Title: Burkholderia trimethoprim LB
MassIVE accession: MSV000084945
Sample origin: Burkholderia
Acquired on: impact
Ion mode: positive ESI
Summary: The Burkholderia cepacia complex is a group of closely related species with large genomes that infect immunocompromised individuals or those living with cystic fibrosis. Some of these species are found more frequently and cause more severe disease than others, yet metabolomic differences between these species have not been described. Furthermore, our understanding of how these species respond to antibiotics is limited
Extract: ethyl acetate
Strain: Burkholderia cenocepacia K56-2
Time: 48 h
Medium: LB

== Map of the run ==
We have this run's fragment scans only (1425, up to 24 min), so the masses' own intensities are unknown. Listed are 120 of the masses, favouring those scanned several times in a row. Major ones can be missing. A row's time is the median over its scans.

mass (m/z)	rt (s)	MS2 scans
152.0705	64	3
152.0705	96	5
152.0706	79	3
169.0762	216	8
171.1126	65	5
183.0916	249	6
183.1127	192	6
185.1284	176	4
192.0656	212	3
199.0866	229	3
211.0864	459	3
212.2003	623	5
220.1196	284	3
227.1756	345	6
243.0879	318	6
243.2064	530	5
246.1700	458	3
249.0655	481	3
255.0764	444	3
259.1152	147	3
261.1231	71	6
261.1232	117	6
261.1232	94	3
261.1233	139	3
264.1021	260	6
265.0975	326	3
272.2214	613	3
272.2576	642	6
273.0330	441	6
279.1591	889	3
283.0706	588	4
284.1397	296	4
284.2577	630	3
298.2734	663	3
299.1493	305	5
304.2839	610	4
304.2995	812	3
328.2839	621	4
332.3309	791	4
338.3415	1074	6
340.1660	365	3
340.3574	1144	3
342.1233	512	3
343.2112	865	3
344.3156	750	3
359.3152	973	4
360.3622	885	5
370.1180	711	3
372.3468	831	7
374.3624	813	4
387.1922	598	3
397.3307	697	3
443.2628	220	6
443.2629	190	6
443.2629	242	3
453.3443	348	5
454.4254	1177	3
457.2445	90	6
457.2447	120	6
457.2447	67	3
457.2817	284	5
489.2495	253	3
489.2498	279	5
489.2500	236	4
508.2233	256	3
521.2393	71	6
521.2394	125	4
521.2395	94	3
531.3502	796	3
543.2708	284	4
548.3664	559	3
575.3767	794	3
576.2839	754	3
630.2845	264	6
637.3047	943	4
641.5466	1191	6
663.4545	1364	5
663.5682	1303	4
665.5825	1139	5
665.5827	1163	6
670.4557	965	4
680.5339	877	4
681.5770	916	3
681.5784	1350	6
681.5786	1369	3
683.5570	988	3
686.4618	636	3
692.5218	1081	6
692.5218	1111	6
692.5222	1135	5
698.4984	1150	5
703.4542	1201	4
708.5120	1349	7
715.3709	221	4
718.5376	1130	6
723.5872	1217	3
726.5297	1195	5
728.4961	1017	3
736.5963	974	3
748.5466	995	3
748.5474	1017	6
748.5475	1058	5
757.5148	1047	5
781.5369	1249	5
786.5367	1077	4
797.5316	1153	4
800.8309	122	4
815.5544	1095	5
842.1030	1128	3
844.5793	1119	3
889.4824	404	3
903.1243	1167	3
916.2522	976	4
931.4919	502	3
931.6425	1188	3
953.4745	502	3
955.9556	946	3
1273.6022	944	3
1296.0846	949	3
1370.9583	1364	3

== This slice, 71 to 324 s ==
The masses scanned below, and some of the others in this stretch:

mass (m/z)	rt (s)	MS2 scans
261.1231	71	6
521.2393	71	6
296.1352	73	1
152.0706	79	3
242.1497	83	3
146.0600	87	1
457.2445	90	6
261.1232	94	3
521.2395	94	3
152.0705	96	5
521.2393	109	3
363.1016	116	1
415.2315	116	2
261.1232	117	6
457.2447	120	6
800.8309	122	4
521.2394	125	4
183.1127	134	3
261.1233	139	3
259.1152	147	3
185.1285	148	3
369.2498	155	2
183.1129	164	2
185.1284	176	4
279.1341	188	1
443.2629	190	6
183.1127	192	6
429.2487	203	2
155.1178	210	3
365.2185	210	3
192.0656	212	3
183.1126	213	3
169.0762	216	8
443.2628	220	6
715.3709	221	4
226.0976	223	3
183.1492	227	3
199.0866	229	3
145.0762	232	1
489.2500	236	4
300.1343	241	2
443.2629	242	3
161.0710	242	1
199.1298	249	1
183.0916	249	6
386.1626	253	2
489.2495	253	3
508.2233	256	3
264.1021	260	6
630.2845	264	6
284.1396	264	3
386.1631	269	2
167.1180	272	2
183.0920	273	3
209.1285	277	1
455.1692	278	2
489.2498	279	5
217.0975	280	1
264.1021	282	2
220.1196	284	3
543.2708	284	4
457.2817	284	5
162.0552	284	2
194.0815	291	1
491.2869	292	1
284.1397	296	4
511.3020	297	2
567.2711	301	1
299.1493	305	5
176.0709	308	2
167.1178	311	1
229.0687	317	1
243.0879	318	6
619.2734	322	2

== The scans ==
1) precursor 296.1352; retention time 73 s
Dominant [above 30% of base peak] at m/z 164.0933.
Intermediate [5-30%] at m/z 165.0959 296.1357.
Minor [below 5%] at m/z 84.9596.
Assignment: Tentatively n6-ethyladenosine, CCNc1ncnc2c1ncn2C1OC(CO)C(O)C1O or a related isomer (C12H17N5O4, [M+H]+).
Peak formulas, by exact mass:
- 164.0933 C7H10N5+
- 296.1357 C12H18N5O4+ (precursor)

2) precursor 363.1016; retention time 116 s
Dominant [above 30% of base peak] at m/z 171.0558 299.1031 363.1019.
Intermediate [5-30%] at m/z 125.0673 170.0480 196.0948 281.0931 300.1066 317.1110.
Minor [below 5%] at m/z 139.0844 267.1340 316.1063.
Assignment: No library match. Ranked ion formulas (unconfirmed): C17H19N2O5S+, score 0.20.

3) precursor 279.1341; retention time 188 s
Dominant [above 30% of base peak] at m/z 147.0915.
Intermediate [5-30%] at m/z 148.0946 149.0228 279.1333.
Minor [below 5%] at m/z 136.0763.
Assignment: [M+H]+ of C14H18N2O4, probably alpha-ribazole, Cc1cc2ncn(C3OC(CO)C(O)C3O)c2cc1C.
Peak formulas, by exact mass:
- 147.0915 C9H11N2+ (piece *n1cnc2cc(C)c(C)cc21)
- 149.0228 C8H5O3+
- 279.1333 C14H19N2O4+ (precursor)
Ranked candidates for C14H18N2O4 [M+H]+:
- alpha-ribazole, Cc1cc2ncn(C3OC(CO)C(O)C3O)c2cc1C, p=80%
- something else, p=20%

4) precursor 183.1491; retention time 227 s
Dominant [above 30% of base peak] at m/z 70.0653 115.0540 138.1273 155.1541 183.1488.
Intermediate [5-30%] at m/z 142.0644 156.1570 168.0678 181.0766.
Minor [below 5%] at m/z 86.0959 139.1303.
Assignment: Ion formula probably C10H19N2O+.
Peak formulas, by exact mass:
- 70.0653 C4H8N+
- 86.0959 C5H12N+ (loss of C5H7NO)
- 138.1273 C9H16N+ (loss of CH3NO)
- 155.1541 C9H19N2+ (loss of CO)
- 183.1488 C10H19N2O+ (precursor)

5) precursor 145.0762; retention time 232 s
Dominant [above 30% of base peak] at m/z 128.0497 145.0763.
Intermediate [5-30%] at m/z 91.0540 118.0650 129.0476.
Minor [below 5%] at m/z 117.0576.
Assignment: Tentatively 4-Aminoquinoline, Nc1ccnc2ccccc12 (C9H8N2, [M+H]+).
Peak formulas, by exact mass:
- 91.0540 C7H7+ (loss of C2H2N2)
- 117.0576 C8H7N+•
- 118.0650 C8H8N+ (loss of HCN)
- 128.0497 C9H6N+ (loss of NH3)
- 145.0763 C9H9N2+ (precursor)
Ranked candidates for C9H8N2 [M+H]+:
- 4-Aminoquinoline, Nc1ccnc2ccccc12, p=58%
- 2-aminoquinoline, Nc1ccc2ccccc2n1, p=15%
- something else, p=27%

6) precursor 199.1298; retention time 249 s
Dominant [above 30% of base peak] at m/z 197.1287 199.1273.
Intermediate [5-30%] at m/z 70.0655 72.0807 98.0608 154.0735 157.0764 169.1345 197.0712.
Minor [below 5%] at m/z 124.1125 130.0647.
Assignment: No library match. Formula: undetermined.

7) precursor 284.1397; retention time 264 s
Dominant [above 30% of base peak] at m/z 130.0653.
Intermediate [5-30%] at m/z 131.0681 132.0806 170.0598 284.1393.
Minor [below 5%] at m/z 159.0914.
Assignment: Neutral formula C16H17N3O2 ([M+H]+); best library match cyclo(L-Trp-L-Pro), SMILES C1(Cc2c[nH]c3ccccc23)NC(=O)C2CCCN2C1=O.
Peak formulas, by exact mass:
- 130.0653 C9H8N+ indolylmethyl (quinolinium)
- 132.0806 C9H10N+ (piece *Cc1c[nH]c2ccccc12)
- 159.0914 C10H11N2+ tryptophan immonium
- 170.0598 C11H8NO+
- 284.1393 C16H18N3O2+ (precursor)

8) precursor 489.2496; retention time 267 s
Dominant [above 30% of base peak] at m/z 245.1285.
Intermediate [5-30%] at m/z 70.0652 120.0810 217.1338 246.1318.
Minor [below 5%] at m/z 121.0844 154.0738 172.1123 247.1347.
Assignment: The ion is C28H33N4O4+. Likely class: Carboxylic acids and derivatives.
Peak formulas, by exact mass:
- 70.0652 C4H8N+
- 120.0810 C8H10N+
- 217.1338 C13H17N2O+
- 245.1285 C14H17N2O2+

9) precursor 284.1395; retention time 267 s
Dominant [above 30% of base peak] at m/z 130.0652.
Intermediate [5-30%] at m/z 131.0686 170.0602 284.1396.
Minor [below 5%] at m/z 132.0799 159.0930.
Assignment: Level 2: cyclo(L-Trp-L-Pro) | C16H17N3O2 | [M+H]+ | c12ccccc1c(CC1NC(=O)C3CCCN3C1=O)c[nH]2.
Peak formulas, by exact mass:
- 130.0652 C9H8N+ indolylmethyl (quinolinium)
- 132.0799 C9H10N+ (piece *Cc1c[nH]c2ccccc12)
- 170.0602 C11H8NO+
- 284.1396 C16H18N3O2+ (precursor)

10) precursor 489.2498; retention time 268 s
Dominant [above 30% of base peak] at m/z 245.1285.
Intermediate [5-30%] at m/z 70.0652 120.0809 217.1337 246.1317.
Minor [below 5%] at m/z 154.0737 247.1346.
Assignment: The ion is C28H33N4O4+.
Peak formulas, by exact mass:
- 70.0652 C4H8N+
- 120.0809 C8H10N+
- 217.1337 C13H17N2O+
- 245.1285 C14H17N2O2+

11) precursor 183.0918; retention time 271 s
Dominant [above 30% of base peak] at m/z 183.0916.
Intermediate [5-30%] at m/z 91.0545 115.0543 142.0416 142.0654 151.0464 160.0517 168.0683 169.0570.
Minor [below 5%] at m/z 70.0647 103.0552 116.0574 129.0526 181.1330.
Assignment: [M+H]+ of C12H10N2: Harman, Cc1nccc2c1[nH]c1ccccc12.
Peak formulas, by exact mass:
- 91.0545 C7H7+ (loss of C5H4N2)
- 103.0552 C8H7+ (loss of C4H4N2)
- 115.0543 C9H7+ (loss of C3H4N2)
- 142.0654 C10H8N+ (loss of C2H3N)
- 168.0683 C11H8N2+•
- 183.0916 C12H11N2+ (precursor)
Ranked candidates for C12H10N2 [M+H]+:
- Harman, Cc1nccc2c1[nH]c1ccccc12, p=91%
- something else, p=9%

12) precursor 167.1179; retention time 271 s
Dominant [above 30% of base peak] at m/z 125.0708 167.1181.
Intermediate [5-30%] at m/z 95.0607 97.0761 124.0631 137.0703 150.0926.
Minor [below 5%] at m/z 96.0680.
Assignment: Likely formula C9H14N2O ([M+H]+, ion C9H15N2O+).
Peak formulas, by exact mass:
- 95.0607 C5H7N2+ (loss of C4H8O)
- 97.0761 C5H9N2+ (loss of C4H6O)
- 124.0631 C6H8N2O+•
- 125.0708 C6H9N2O+ (loss of C3H6)
- 137.0703 C7H9N2O+ (loss of C2H6)
- 167.1181 C9H15N2O+ (precursor)
Ranked candidates for C9H14N2O [M+H]+:
- 3-Isobutyl-2-methoxypyrazine, COc1nccnc1CC(C)C, p=43%
- 4-propoxybenzene-1,3-diamine, CCCOc1ccc(N)cc1N, p=4%
- something else, p=53%

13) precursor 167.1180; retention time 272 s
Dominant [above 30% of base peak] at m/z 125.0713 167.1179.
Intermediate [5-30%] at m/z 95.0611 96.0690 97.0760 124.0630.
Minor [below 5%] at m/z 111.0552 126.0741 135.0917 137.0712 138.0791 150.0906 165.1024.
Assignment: [M+H]+ of C9H14N2O, probably 3-Isobutyl-2-methoxypyrazine, COc1nccnc1CC(C)C. Likely class: Diazines.
Peak formulas, by exact mass:
- 95.0611 C5H7N2+ (loss of C4H8O)
- 97.0760 C5H9N2+ (loss of C4H6O)
- 111.0552 C5H7N2O+ (piece *c1nccnc1OC)
- 124.0630 C6H8N2O+•
- 125.0713 C6H9N2O+ (loss of C3H6)
- 135.0917 C8H11N2+ (loss of CH4O)
- 137.0712 C7H9N2O+ (loss of C2H6)
- 150.0906 C9H12NO+ (loss of NH3)
- 167.1179 C9H15N2O+ (precursor)
Ranked candidates for C9H14N2O [M+H]+:
- 3-Isobutyl-2-methoxypyrazine, COc1nccnc1CC(C)C, p=71%
- 5-methyl-3-(2-methylpropyl)-1H-pyrazin-2-one, Cc1c[nH]c(=O)c(CC(C)C)n1, p=4%
- something else, p=25%

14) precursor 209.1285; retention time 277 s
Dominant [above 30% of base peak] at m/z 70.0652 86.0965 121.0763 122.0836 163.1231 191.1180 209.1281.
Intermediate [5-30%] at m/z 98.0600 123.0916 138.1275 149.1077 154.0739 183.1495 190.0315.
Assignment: Ion formula probably C11H17N2O2+. A better scan would help confirm this.
Peak formulas, by exact mass:
- 70.0652 C4H8N+
- 86.0965 C5H12N+
- 98.0600 C5H8NO+
- 121.0763 C7H9N2+ (loss of C4H8O2)
- 122.0836 C7H10N2+•
- 123.0916 C7H11N2+ (loss of C4H6O2)
- 138.1275 C9H16N+ (loss of C2HNO2)
- 149.1077 C9H13N2+ (loss of C2H4O2)
- 154.0739 C7H10N2O2+•
- 163.1231 C10H15N2+ (loss of CH2O2)
- 191.1180 C11H15N2O+ (loss of H2O)
- 209.1281 C11H17N2O2+ (precursor)

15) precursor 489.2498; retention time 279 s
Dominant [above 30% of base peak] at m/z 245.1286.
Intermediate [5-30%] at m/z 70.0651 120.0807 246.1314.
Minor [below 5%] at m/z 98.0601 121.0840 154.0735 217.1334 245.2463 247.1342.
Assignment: The ion is C28H33N4O4+.
Peak formulas, by exact mass:
- 70.0651 C4H8N+
- 120.0807 C8H10N+
- 217.1334 C13H17N2O+
- 245.1286 C14H17N2O2+

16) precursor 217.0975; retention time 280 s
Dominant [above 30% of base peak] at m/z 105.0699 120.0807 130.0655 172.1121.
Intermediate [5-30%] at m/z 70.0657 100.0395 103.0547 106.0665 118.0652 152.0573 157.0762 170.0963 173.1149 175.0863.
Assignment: Likely formula C12H12N2O2 ([M+H]+, ion C12H13N2O2+).
Peak formulas, by exact mass:
- 70.0657 C4H8N+
- 100.0395 C4H6NO2+
- 103.0547 C8H7+
- 105.0699 C8H9+
- 118.0652 C8H8N+ (loss of C4H5NO2)
- 120.0807 C8H10N+ (loss of C4H3NO2)
- 130.0655 C9H8N+ (loss of C3H5NO2)
- 152.0573 C7H8N2O2+•
- 157.0762 C10H9N2+ (loss of C2H4O2)
- 175.0863 C10H11N2O+ (loss of C2H2O)
Ranked candidates for C12H12N2O2 [M+H]+:
- N-Acetyl-beta-oxotryptamine, CC(=O)NCC(=O)c1c[nH]c2ccccc12, p=41%
- something else, p=59%

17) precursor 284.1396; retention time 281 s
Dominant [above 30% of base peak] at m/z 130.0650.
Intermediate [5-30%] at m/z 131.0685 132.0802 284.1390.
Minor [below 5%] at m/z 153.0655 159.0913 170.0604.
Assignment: Putatively cyclo(L-Trp-L-Pro) (C16H17N3O2, [M+H]+): O=C1NC(Cc2c[nH]c3ccccc23)C(=O)N2CCCC12.
Peak formulas, by exact mass:
- 130.0650 C9H8N+ indolylmethyl (quinolinium)
- 132.0802 C9H10N+ (piece *Cc1c[nH]c2ccccc12)
- 153.0655 C7H9N2O2+ (piece *C1NC(=O)C2CCCN2C1=O)
- 159.0913 C10H11N2+ tryptophan immonium
- 170.0604 C11H8NO+
- 284.1390 C16H18N3O2+ (precursor)

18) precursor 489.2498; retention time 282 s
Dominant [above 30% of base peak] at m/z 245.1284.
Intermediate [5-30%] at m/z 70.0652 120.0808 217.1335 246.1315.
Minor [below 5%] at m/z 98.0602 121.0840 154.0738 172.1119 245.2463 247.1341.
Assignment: The ion is C28H33N4O4+. Likely class: Carboxylic acids and derivatives.
Peak formulas, by exact mass:
- 70.0652 C4H8N+
- 120.0808 C8H10N+
- 217.1335 C13H17N2O+
- 245.1284 C14H17N2O2+

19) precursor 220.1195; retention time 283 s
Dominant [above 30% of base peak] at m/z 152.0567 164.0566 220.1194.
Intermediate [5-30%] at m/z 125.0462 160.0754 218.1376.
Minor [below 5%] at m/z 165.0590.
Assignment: Likely formula C10H13N5O ([M+H]+, ion C10H14N5O+).
Peak formulas, by exact mass:
- 125.0462 C4H5N4O+ (loss of C6H9N)
- 152.0567 C5H6N5O+ (loss of C5H8)
- 164.0566 C6H6N5O+ (loss of C4H8)
- 220.1194 C10H14N5O+ (precursor)
Ranked candidates for C10H13N5O [M+H]+:
- 8-oxo-isopentenyladenine, CC(C)=CCNc1ncnc2[nH]c(=O)[nH]c12, p=42%
- 6-(3-methylbut-2-enylimino)-3,5-dihydropurin-2-one, CC(C)=CCN=C1NC(=O)NC2=NC=NC21, p=18%
- something else, p=40%

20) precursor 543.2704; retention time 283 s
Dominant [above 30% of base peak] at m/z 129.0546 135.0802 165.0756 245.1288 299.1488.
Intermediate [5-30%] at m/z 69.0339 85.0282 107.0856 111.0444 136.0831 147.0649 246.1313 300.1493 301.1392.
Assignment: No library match. Ranked ion formulas (unconfirmed): C29H39N2O8+, score 0.10. Low-mass fragments fit 111.0444 C6H7O2+, 107.0856 C8H11+, 85.0282 C4H5O2+, 69.0339 C4H5O+.

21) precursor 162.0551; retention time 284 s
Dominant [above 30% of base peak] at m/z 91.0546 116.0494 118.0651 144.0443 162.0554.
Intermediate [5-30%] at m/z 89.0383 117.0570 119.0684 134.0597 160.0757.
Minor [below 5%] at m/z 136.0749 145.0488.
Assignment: Level 2: Indole-3-carboxylic acid | C9H7NO2 | [M+H]+ | O=C(O)c1c[nH]c2ccccc12.
Peak formulas, by exact mass:
- 89.0383 C7H5+ (loss of C2H3NO2)
- 91.0546 C7H7+ (loss of C2HNO2)
- 116.0494 C8H6N+ (loss of CH2O2)
- 117.0570 C8H7N+•
- 118.0651 C8H8N+ (loss of CO2)
- 144.0443 C9H6NO+ (loss of H2O)
- 162.0554 C9H8NO2+ (precursor)

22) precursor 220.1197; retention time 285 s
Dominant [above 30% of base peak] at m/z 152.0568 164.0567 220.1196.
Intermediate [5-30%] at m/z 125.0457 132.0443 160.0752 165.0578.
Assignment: Likely formula C10H13N5O ([M+H]+, ion C10H14N5O+).
Peak formulas, by exact mass:
- 125.0457 C4H5N4O+ (loss of C6H9N)
- 132.0443 C8H6NO+ (loss of C2H8N4)
- 152.0568 C5H6N5O+ (loss of C5H8)
- 164.0567 C6H6N5O+ (loss of C4H8)
- 220.1196 C10H14N5O+ (precursor)
Ranked candidates for C10H13N5O [M+H]+:
- 8-oxo-isopentenyladenine, CC(C)=CCNc1ncnc2[nH]c(=O)[nH]c12, p=42%
- 6-(3-methylbut-2-enylimino)-3,5-dihydropurin-2-one, CC(C)=CCN=C1NC(=O)NC2=NC=NC21, p=18%
- something else, p=40%

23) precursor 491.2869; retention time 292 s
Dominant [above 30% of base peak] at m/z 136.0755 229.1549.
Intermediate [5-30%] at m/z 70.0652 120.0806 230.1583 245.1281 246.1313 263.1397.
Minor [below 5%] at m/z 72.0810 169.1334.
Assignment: Tentatively tyrosyl-l-valyl-l-prolyl-l-leucine, CC(C)CC(NC(=O)C1CCCN1C(=O)C(NC(=O)C(N)Cc1ccc(O)cc1)C(C)C)C(=O)O or a related isomer (C25H38N4O6, [M+H]+).
Peak formulas, by exact mass:
- 70.0652 C4H8N+
- 72.0810 C4H10N+
- 120.0806 C8H10N+
- 136.0755 C8H10NO+
- 169.1334 C9H17N2O+
- 229.1549 C11H21N2O3+
- 245.1281 C14H17N2O2+
- 263.1397 C14H19N2O3+
Ranked candidates for C25H38N4O6 [M+H]+:
- tyrosyl-l-valyl-l-prolyl-l-leucine, CC(C)CC(NC(=O)C1CCCN1C(=O)C(NC(=O)C(N)Cc1ccc(O)cc1)C(C)C)C(=O)O, p=38%
- CCC(C)C(NC(=O)C1CCCN1C(=O)C(NC(=O)C(N)Cc1ccc(O)cc1)C(C)C)C(=O)O (in silico), p=4%
- something else, p=58%

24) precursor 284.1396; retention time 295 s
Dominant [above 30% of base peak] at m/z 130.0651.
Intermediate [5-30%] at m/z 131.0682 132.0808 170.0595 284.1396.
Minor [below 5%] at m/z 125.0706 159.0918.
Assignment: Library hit: cyclo(L-Trp-L-Pro); C16H17N3O2; [M+H]+; O=C1NC(Cc2c[nH]c3ccccc23)C(=O)N2CCCC12.
Peak formulas, by exact mass:
- 125.0706 C6H9N2O+
- 130.0651 C9H8N+ indolylmethyl (quinolinium)
- 132.0808 C9H10N+ (piece *Cc1c[nH]c2ccccc12)
- 159.0918 C10H11N2+ tryptophan immonium
- 170.0595 C11H8NO+
- 284.1396 C16H18N3O2+ (precursor)

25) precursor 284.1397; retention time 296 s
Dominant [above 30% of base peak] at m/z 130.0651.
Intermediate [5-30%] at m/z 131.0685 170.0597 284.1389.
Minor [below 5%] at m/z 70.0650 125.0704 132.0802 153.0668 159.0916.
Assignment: Putatively cyclo(L-Trp-L-Pro) (C16H17N3O2, [M+H]+): O=C1C(Cc2c[nH]c3ccccc23)NC(=O)C2CCCN12.
Peak formulas, by exact mass:
- 125.0704 C6H9N2O+
- 130.0651 C9H8N+ indolylmethyl (quinolinium)
- 132.0802 C9H10N+ (piece *Cc1c[nH]c2ccccc12)
- 153.0668 C7H9N2O2+ (piece *C1NC(=O)C2CCCN2C1=O)
- 159.0916 C10H11N2+ tryptophan immonium
- 170.0597 C11H8NO+
- 284.1389 C16H18N3O2+ (precursor)

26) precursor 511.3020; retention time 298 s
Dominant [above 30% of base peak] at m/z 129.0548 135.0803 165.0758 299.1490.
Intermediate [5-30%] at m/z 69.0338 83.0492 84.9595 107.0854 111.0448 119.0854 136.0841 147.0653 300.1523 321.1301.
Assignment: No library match. Ranked ion formulas (unconfirmed): C26H43N2O8+, score 0.22. Low-mass fragments fit 119.0854 C9H11+, 111.0448 C6H7O2+, 107.0854 C8H11+, 69.0338 C4H5O+.

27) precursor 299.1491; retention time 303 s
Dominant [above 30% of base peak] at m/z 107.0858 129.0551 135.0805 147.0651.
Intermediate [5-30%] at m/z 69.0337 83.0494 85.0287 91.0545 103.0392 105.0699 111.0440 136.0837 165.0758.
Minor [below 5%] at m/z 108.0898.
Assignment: Likely formula C15H22O6 ([M+H]+, ion C15H23O6+).
Peak formulas, by exact mass:
- 69.0337 C4H5O+
- 83.0494 C5H7O+
- 85.0287 C4H5O2+
- 91.0545 C7H7+
- 103.0392 C4H7O3+
- 105.0699 C8H9+
- 107.0858 C8H11+
- 111.0440 C6H7O2+
- 129.0551 C6H9O3+
- 135.0805 C9H11O+
- 147.0651 C6H11O4+
- 165.0758 C6H13O5+
Ranked candidates for C15H22O6 [M+H]+:
- Cc1ccc(C2OCC(O)C(C(O)C(O)CO)O2)cc1C, p=17%
- Cc1ccc(C2OC(CO)C(O)C(C(O)CO)O2)cc1C, p=8%
- Cc1ccc(C2OCC(O)C(C(O)C(O)CO)O2)c(C)c1, p=6%
- something else, p=69%

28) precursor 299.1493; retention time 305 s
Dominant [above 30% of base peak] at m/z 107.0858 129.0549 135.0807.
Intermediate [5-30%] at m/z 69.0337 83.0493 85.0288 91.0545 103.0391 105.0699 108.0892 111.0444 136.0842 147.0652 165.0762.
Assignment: Likely formula C15H22O6 ([M+H]+, ion C15H23O6+).
Peak formulas, by exact mass:
- 69.0337 C4H5O+
- 83.0493 C5H7O+
- 85.0288 C4H5O2+
- 91.0545 C7H7+
- 103.0391 C4H7O3+
- 105.0699 C8H9+
- 107.0858 C8H11+
- 111.0444 C6H7O2+
- 129.0549 C6H9O3+
- 135.0807 C9H11O+
- 147.0652 C6H11O4+
- 165.0762 C6H13O5+
Ranked candidates for C15H22O6 [M+H]+:
- Cc1ccc(C2OCC(O)C(C(O)C(O)CO)O2)cc1C, p=17%
- Cc1ccc(C2OC(CO)C(O)C(C(O)CO)O2)cc1C, p=8%
- Cc1ccc(C2OCC(O)C(C(O)C(O)CO)O2)c(C)c1, p=6%
- something else, p=69%

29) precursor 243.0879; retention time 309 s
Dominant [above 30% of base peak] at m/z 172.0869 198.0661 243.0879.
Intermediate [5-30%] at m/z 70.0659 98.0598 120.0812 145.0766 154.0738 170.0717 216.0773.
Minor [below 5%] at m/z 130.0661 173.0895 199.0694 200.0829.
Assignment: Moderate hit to lumichrome, Cc1cc2nc3c(=O)[nH]c(=O)[nH]c3nc2cc1C; C12H10N4O2 as [M+H]+. The formula is firmer than the structure.
Peak formulas, by exact mass:
- 130.0661 C9H8N+
- 145.0766 C9H9N2+ (loss of C3H2N2O2)
- 170.0717 C10H8N3+ (loss of C2H3NO2)
- 172.0869 C10H10N3+ (loss of C2HNO2)
- 198.0661 C11H8N3O+ (loss of CH3NO)
- 200.0829 C11H10N3O+ (loss of HNCO)
- 216.0773 C11H10N3O2+ (loss of HCN)
- 243.0879 C12H11N4O2+ (precursor)

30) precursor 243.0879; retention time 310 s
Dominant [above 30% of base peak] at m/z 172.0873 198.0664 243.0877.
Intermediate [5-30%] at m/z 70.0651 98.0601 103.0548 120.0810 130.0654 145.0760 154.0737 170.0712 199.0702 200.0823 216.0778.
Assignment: [M+H]+ of C12H10N4O2. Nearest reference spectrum lumichrome, Cc1cc2nc3[nH]c(=O)[nH]c(=O)c3nc2cc1C; the fit is partial, so an isomer is as likely.
Peak formulas, by exact mass:
- 103.0548 C8H7+
- 130.0654 C9H8N+
- 145.0760 C9H9N2+ (loss of C3H2N2O2)
- 170.0712 C10H8N3+ (loss of C2H3NO2)
- 172.0873 C10H10N3+ (loss of C2HNO2)
- 198.0664 C11H8N3O+ (loss of CH3NO)
- 200.0823 C11H10N3O+ (loss of HNCO)
- 216.0778 C11H10N3O2+ (loss of HCN)
- 243.0877 C12H11N4O2+ (precursor)

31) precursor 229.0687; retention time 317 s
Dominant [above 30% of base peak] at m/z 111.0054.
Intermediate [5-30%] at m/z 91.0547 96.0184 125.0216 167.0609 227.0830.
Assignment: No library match. Formula: undetermined. Low-mass fragments fit 96.0184 C3H2N3O+, 91.0547 C7H7+.

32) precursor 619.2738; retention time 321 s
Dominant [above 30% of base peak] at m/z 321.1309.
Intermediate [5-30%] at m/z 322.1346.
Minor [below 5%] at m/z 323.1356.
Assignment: Ion formula probably C30H44NaO12+. A better scan would help confirm this.

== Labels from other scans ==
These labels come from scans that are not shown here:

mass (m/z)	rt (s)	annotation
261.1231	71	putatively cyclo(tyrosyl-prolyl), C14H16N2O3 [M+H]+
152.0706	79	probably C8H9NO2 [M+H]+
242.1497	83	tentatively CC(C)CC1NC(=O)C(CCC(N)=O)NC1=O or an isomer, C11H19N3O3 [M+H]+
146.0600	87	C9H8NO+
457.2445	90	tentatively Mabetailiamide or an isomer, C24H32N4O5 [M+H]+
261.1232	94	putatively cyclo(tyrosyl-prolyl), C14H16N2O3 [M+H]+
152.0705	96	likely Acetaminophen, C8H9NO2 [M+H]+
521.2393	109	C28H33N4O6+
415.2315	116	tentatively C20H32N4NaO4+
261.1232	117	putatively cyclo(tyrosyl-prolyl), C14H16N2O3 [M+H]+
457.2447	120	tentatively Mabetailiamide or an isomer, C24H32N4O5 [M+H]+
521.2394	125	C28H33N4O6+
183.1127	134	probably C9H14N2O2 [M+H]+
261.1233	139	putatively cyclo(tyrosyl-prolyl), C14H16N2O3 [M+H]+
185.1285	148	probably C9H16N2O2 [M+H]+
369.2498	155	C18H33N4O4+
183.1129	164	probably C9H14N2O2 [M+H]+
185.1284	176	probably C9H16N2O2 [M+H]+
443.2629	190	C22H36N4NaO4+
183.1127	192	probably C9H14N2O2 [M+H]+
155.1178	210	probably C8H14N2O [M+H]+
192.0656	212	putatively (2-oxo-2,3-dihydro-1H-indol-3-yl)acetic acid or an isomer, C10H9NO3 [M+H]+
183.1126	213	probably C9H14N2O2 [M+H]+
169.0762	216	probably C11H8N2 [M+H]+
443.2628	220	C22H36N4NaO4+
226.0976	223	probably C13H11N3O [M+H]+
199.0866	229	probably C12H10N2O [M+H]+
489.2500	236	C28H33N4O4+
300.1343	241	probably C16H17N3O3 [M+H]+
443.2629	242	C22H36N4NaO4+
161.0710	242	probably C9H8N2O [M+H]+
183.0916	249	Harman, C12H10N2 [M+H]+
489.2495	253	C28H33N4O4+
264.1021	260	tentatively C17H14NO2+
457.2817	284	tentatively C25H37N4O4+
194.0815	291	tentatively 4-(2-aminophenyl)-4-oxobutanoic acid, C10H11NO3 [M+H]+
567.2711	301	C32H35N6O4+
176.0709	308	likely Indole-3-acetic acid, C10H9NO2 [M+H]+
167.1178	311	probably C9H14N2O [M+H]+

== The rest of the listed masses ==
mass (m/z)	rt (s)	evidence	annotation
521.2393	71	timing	probably [2M+H]+ of the molecule that gives 261.1231 (putatively cyclo(tyrosyl-prolyl))
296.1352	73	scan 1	tentatively n6-ethyladenosine or an isomer, C12H17N5O4 [M+H]+
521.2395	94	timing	probably [2M+H]+ of the molecule that gives 261.1232 (putatively cyclo(tyrosyl-prolyl))
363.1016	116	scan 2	unknown
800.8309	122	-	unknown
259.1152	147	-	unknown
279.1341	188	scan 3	likely alpha-ribazole, C14H18N2O4 [M+H]+
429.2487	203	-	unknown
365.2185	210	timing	probably [2M+H]+ of the molecule that gives 183.1126 (C9H14N2O2)
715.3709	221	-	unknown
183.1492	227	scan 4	tentatively C10H19N2O+
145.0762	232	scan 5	tentatively 4-Aminoquinoline, C9H8N2 [M+H]+
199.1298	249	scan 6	unknown
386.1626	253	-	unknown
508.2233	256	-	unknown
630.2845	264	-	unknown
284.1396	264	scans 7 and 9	putatively cyclo(L-Trp-L-Pro), C16H17N3O2 [M+H]+
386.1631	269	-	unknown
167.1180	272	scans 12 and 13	likely 3-Isobutyl-2-methoxypyrazine, C9H14N2O [M+H]+
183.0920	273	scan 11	Harman, C12H10N2 [M+H]+
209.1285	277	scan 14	tentatively C11H17N2O2+
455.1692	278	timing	probably [2M+Na]+ of the molecule that gives 217.0975 (C12H12N2O2)
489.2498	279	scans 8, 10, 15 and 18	C28H33N4O4+
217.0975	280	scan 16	probably C12H12N2O2 [M+H]+
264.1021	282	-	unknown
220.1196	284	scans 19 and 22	probably C10H13N5O [M+H]+
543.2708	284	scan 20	unknown
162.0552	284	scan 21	putatively Indole-3-carboxylic acid, C9H7NO2 [M+H]+
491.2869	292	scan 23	tentatively tyrosyl-l-valyl-l-prolyl-l-leucine or an isomer, C25H38N4O6 [M+H]+
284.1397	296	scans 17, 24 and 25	putatively cyclo(L-Trp-L-Pro), C16H17N3O2 [M+H]+
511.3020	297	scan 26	unknown
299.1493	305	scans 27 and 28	probably C15H22O6 [M+H]+
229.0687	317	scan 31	unknown
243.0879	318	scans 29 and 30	tentatively lumichrome or an isomer, C12H10N4O2 [M+H]+
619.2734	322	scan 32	tentatively C30H44NaO12+

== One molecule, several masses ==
- At 71 s, 2 masses probably come from one molecule, putatively cyclo(tyrosyl-prolyl) (C14H16N2O3): 261.1231 [M+H]+ and 521.2393 [2M+H]+.
- At 94 s, 2 masses probably come from one molecule, putatively cyclo(tyrosyl-prolyl) (C14H16N2O3): 261.1232 [M+H]+ and 521.2395 [2M+H]+.
- At 213 s, 2 masses probably come from one molecule, C9H14N2O2: 183.1126 [M+H]+ and 365.2185 [2M+H]+.
- At 280 s, 2 masses probably come from one molecule, C12H12N2O2: 217.0975 [M+H]+ and 455.1692 [2M+Na]+.